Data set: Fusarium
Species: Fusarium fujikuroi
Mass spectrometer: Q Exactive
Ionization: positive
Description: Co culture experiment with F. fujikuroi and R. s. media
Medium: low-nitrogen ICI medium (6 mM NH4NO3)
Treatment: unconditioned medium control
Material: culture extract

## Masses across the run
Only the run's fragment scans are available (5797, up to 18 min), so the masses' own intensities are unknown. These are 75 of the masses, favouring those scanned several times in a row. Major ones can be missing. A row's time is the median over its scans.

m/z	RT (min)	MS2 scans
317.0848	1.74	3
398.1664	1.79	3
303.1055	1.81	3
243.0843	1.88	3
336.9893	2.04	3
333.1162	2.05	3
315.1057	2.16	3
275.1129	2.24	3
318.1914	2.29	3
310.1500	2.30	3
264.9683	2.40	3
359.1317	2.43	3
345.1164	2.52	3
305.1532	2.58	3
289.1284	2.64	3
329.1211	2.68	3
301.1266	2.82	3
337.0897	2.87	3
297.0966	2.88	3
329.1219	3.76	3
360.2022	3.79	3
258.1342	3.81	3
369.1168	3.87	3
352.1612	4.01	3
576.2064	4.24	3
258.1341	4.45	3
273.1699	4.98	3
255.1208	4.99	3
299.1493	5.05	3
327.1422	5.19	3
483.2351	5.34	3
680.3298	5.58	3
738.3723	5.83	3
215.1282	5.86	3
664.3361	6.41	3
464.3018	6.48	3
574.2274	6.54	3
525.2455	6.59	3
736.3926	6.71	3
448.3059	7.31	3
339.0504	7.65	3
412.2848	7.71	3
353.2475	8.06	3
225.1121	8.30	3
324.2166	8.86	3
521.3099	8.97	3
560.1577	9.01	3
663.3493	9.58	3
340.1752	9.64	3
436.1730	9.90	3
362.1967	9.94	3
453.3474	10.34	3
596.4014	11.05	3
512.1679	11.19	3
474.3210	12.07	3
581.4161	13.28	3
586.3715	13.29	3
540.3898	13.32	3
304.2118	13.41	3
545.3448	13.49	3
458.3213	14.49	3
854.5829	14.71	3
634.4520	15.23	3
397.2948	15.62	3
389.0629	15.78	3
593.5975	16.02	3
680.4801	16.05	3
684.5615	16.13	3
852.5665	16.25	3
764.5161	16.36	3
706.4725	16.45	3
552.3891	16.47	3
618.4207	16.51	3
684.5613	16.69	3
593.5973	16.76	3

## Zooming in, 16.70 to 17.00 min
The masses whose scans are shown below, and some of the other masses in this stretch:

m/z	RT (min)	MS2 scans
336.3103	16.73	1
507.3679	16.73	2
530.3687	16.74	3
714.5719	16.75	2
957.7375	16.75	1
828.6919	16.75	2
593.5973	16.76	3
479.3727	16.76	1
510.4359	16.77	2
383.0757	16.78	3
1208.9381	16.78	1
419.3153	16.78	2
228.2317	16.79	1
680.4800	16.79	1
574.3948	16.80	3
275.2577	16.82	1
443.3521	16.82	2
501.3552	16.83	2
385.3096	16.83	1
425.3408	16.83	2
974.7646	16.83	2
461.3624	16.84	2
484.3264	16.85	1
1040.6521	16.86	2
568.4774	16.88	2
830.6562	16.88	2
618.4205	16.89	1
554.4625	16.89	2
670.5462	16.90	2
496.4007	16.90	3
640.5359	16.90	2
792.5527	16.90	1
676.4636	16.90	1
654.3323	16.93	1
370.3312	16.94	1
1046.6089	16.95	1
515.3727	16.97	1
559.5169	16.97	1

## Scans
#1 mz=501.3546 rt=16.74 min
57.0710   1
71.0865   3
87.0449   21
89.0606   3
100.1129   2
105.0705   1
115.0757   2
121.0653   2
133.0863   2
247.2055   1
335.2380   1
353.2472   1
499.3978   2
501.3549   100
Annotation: [M+Na]+ of C29H50O5; a weak lead is CC(CCC(=O)OCC(C)(C)C)C1CCC2C3C(O)CC4CC(O)CCC4(C)C3CC(O)C12C or something close to it. This ion alone may not settle the call.
Peaks:
  57.0710 C4H9+
  71.0865 C5H11+
  87.0449 C4H7O2+
  105.0705 C8H9+
  115.0757 C6H11O2+
  121.0653 C8H9O+
  353.2472 C22H34NaO2+ (loss of C7H16O3)
  501.3549 precursor

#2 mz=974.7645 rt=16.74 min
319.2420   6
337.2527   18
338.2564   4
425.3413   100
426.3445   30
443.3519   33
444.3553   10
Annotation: [2M+NH4]+ of C29H50O5; a weak lead is CCCCCOC(=O)CCC(C)C1CCC2C3C(O)CC4CC(O)CCC4(C)C3CC(O)C12C or something close to it. This ion alone may not settle the call.
Peaks:
  319.2420 C24H31+
  337.2527 C24H33O+
  425.3413 C29H45O2+
  443.3519 C29H47O3+

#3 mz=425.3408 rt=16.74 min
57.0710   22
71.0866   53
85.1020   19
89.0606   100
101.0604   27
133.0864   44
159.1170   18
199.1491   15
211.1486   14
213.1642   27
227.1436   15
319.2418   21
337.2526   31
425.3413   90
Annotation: Ion formula probably C29H45O2+. Possibly formed in the source.
Peaks:
  57.0710 C4H9+
  71.0866 C5H11+
  85.1020 C6H13+
  101.0604 C5H9O2+
  159.1170 C12H15+
  199.1491 C15H19+
  211.1486 C16H19+
  213.1642 C16H21+
  227.1436 C16H19O+ (loss of C13H26O)
  337.2526 C24H33O+ (loss of C5H12O)
  425.3413 precursor

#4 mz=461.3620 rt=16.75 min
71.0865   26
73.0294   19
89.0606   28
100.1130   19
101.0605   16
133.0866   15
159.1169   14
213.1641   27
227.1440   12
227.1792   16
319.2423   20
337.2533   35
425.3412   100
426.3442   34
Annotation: Appears at about the same time as scan 2, and the two masses fit one molecule, C29H50O5, as [2M+NH4]+ there and [M+H-H2O]+ here. Going by this scan only: [M+H-H2O]+ of C29H50O5; probably CC(C)C(C)OC(=O)CCC(C)C1CCC2C3C(O)CC4CC(O)CCC4(C)C3CC(O)C12C or a near isomer.
Possible structures for C29H50O5 [M+H-H2O]+ (probability):
  CC(C)C(C)OC(=O)CCC(C)C1CCC2C3C(O)CC4CC(O)CCC4(C)C3CC(O)C12C 0.14
  CCCCCOC(=O)CCC(C)C1CCC2C3C(O)CC4CC(O)CCC4(C)C3CC(O)C12C 0.09
  not listed 0.77
Peaks:
  71.0865 C5H11+
  73.0294 C3H5O2+
  101.0605 C5H9O2+
  159.1169 C12H15+
  213.1641 C16H21+
  227.1440 C16H19O+
  227.1792 C17H23+
  425.3412 C29H45O2+ (loss of 2 H2O)

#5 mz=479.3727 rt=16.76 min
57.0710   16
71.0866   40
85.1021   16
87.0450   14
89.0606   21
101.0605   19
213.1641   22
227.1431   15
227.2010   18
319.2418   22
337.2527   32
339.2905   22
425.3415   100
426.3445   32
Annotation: Appears at about the same time as scan 4, and together they fit one molecule, C29H50O5, as [M+H-H2O]+ there and [M+H]+ here. So this ion is probably C29H51O5+.
Possible structures for C29H50O5 [M+H]+ (probability):
  CCCCCOC(=O)CCC(C)C1CCC2C3C(O)CC4CC(O)CCC4(C)C3CC(O)C12C 0.12
  CC(C)C(C)OC(=O)CCC(C)C1CCC2C3C(O)CC4CC(O)CCC4(C)C3CC(O)C12C 0.03
  not listed 0.85
Peaks:
  57.0710 C4H9+
  71.0866 C5H11+
  85.1021 C6H13+
  87.0450 C4H7O2+
  101.0605 C5H9O2+
  213.1641 C16H21+
  227.1431 C16H19O+
  227.2010 C14H27O2+
  339.2905 C21H39O3+ (loss of C8H12O2)
  425.3415 C29H45O2+ (loss of 3 H2O)

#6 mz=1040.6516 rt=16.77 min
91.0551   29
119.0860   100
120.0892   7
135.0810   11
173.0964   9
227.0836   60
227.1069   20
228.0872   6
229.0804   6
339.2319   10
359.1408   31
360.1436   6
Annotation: Fragments with one fitting formula: 119.0860 C9H11+, 91.0551 C7H7+. No confident formula. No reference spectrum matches.

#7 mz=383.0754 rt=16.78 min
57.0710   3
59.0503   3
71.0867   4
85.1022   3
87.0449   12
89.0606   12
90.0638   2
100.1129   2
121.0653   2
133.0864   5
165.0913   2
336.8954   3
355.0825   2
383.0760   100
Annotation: Ion formula probably C20H15O8+.

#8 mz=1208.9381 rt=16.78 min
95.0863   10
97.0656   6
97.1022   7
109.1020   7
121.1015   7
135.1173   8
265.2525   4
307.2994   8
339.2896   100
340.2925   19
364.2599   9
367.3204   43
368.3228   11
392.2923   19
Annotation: Fragments with one fitting formula: 135.1173 C10H15+, 121.1015 C9H13+, 109.1020 C8H13+, 97.1022 C7H13+, 97.0656 C6H9O+, 95.0863 C7H11+. No confident formula. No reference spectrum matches.

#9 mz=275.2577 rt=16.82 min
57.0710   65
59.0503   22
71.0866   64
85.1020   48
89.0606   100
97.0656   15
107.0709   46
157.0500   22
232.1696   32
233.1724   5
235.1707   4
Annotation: [M+H]+ of C16H34O3; a weak lead is 2-(2-dodecoxyethoxy)ethanol, CCCCCCCCCCCCOCCOCCO or something close to it.
Peaks:
  57.0710 C4H9+
  59.0503 C3H7O+
  71.0866 C5H11+
  85.1020 C6H13+ (loss of C10H22O3)
  97.0656 C6H9O+
  107.0709 C4H11O3+ (loss of C12H24)

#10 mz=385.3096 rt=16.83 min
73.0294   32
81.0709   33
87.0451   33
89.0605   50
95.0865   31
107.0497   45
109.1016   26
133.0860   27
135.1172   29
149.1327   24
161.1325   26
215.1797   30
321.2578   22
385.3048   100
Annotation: Fragments with one fitting formula: 161.1325 C12H17+, 149.1327 C11H17+, 135.1172 C10H15+, 109.1016 C8H13+, 107.0497 C7H7O+, 95.0865 C7H11+, 89.0605 C4H9O2+, 87.0451 C4H7O2+, 81.0709 C6H9+, 73.0294 C3H5O2+. No confident formula. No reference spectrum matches.

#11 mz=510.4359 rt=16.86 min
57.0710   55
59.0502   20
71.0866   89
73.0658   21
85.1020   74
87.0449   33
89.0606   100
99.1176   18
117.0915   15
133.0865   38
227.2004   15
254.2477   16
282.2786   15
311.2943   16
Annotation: [M+NH4]+ of C27H56O7; a weak lead is CCCCCCCCCCCCCCCOCCOCCOCCOCCOCCOCCO or something close to it.
Possible structures for C27H56O7 [M+NH4]+ (probability):
  CCCCCCCCCCCCCCCOCCOCCOCCOCCOCCOCCO 0.36
  CCCCCCCCCCCCOCCOCCOCCOCCOCCOCCOC(C)C 0.05
  not listed 0.59
Peaks:
  57.0710 C4H9+
  59.0502 C3H7O+
  71.0866 C5H11+
  73.0658 C4H9O+
  85.1020 C6H13+
  87.0449 C4H7O2+
  99.1176 C7H15+
  117.0915 C6H13O2+
  227.2004 C14H27O2+
  254.2477 C16H32NO+

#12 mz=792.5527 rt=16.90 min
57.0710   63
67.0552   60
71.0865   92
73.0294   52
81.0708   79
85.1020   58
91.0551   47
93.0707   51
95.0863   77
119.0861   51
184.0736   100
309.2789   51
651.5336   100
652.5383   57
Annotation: Composition C45H79NO8P+; not identified further.
Peaks:
  57.0710 C4H9+
  67.0552 C5H7+
  71.0865 C5H11+
  73.0294 C3H5O2+
  81.0708 C6H9+
  85.1020 C6H13+
  91.0551 C7H7+
  93.0707 C7H9+
  95.0863 C7H11+
  119.0861 C9H11+
  184.0736 C5H15NO4P+
  309.2789 C20H37O2+

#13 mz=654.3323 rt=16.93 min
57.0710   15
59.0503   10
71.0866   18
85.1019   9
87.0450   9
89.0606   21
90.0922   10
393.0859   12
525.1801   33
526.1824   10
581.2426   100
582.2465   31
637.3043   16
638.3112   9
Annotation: Ion formula probably C42H44N3O4+.
Peaks:
  57.0710 C4H9+
  59.0503 C3H7O+
  71.0866 C5H11+
  85.1019 C6H13+
  87.0450 C4H7O2+
  90.0922 C4H12NO+
  393.0859 C24H13N2O4+
  525.1801 C34H25N2O4+ (loss of C8H19N)
  581.2426 C38H33N2O4+ (loss of C4H11N)
  637.3043 C42H41N2O4+ (loss of NH3)

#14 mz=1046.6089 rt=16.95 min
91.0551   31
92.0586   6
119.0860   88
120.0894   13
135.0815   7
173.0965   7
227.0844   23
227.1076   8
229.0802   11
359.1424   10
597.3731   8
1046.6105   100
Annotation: Fragments with one fitting formula: 135.0815 C9H11O+, 119.0860 C9H11+, 91.0551 C7H7+. No confident formula. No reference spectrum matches.

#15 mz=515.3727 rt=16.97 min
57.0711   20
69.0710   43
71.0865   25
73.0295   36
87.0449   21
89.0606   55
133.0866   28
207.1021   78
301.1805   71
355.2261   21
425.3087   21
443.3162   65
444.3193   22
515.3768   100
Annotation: Ion formula probably C32H51O5+.
Peaks:
  69.0710 C5H9+
  71.0865 C5H11+
  73.0295 C3H5O2+
  87.0449 C4H7O2+
  207.1021 C12H15O3+
  301.1805 C19H25O3+
  355.2261 C23H31O3+ (loss of C9H20O2)
  425.3087 C28H41O3+ (loss of C4H10O2)
  443.3162 C28H43O4+ (loss of C4H8O)
  515.3768 precursor

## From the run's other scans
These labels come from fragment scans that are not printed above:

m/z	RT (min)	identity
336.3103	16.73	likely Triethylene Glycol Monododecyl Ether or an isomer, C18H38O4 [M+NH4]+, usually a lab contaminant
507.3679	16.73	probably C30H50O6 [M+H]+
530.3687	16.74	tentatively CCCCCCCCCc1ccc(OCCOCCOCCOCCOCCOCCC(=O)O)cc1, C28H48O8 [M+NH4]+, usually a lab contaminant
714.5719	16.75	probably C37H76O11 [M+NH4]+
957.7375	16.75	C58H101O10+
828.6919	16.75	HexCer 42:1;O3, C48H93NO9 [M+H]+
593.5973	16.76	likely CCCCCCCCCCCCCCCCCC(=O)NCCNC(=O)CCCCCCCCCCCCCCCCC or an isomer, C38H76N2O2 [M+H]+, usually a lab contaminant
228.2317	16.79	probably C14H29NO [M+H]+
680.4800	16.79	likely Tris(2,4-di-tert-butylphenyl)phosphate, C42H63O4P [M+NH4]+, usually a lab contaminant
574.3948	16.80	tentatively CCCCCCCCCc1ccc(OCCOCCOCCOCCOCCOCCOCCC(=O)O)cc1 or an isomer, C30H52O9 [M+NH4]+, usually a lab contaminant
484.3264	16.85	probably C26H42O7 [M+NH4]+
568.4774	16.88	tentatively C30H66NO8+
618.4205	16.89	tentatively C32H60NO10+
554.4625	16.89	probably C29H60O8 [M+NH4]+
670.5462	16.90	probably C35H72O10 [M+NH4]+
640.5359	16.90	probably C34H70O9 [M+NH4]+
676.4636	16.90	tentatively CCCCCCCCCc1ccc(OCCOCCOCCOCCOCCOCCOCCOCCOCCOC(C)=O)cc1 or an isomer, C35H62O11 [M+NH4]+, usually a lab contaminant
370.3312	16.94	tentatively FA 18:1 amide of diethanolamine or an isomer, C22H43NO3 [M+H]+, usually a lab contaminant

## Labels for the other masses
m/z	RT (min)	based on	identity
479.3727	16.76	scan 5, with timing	probably [M+H]+ of the molecule that gives 461.3624 (C29H50O5)
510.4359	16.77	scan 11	tentatively CCCCCCCCCCCCCCCOCCOCCOCCOCCOCCOCCO or an isomer, C27H56O7 [M+NH4]+, usually a lab contaminant
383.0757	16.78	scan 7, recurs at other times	tentatively C20H15O8+ (perhaps background, or a peak's tail)
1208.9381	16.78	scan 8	unknown
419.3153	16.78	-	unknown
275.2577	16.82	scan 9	tentatively 2-(2-dodecoxyethoxy)ethanol or an isomer, C16H34O3 [M+H]+, usually a lab contaminant
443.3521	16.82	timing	probably [M+H-2H2O]+ of the molecule that gives 461.3624 (C29H50O5)
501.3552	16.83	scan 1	tentatively CC(CCC(=O)OCC(C)(C)C)C1CCC2C3C(O)CC4CC(O)CCC4(C)C3CC(O)C12C or an isomer, C29H50O5 [M+Na]+
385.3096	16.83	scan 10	unknown
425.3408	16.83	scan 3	tentatively C29H45O2+
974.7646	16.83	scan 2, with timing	tentatively CCCCCOC(=O)CCC(C)C1CCC2C3C(O)CC4CC(O)CCC4(C)C3CC(O)C12C or an isomer, C29H50O5 [2M+NH4]+, though it may just be [2M+NH4]+ of the molecule that gives 461.3624 (C29H50O5)
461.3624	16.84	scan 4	likely CC(C)C(C)OC(=O)CCC(C)C1CCC2C3C(O)CC4CC(O)CCC4(C)C3CC(O)C12C or an isomer, C29H50O5 [M+H-H2O]+
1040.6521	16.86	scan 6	unknown
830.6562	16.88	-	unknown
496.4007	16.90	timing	probably [M+NH4]+ of the molecule that gives 461.3624 (C29H50O5)
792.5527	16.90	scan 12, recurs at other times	C45H79NO8P+ (perhaps background, or a peak's tail)
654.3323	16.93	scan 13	tentatively C42H44N3O4+
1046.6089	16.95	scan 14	unknown
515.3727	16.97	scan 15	tentatively C32H51O5+
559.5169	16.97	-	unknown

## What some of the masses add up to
- At 16.84 min, 4 masses probably come from one molecule, likely CC(C)C(C)OC(=O)CCC(C)C1CCC2C3C(O)CC4CC(O)CCC4(C)C3CC(O)C12C or an isomer (C29H50O5): 461.3624 [M+H-H2O]+, 479.3727 [M+H]+, 496.4007 [M+NH4]+ and 443.3521 [M+H-2H2O]+.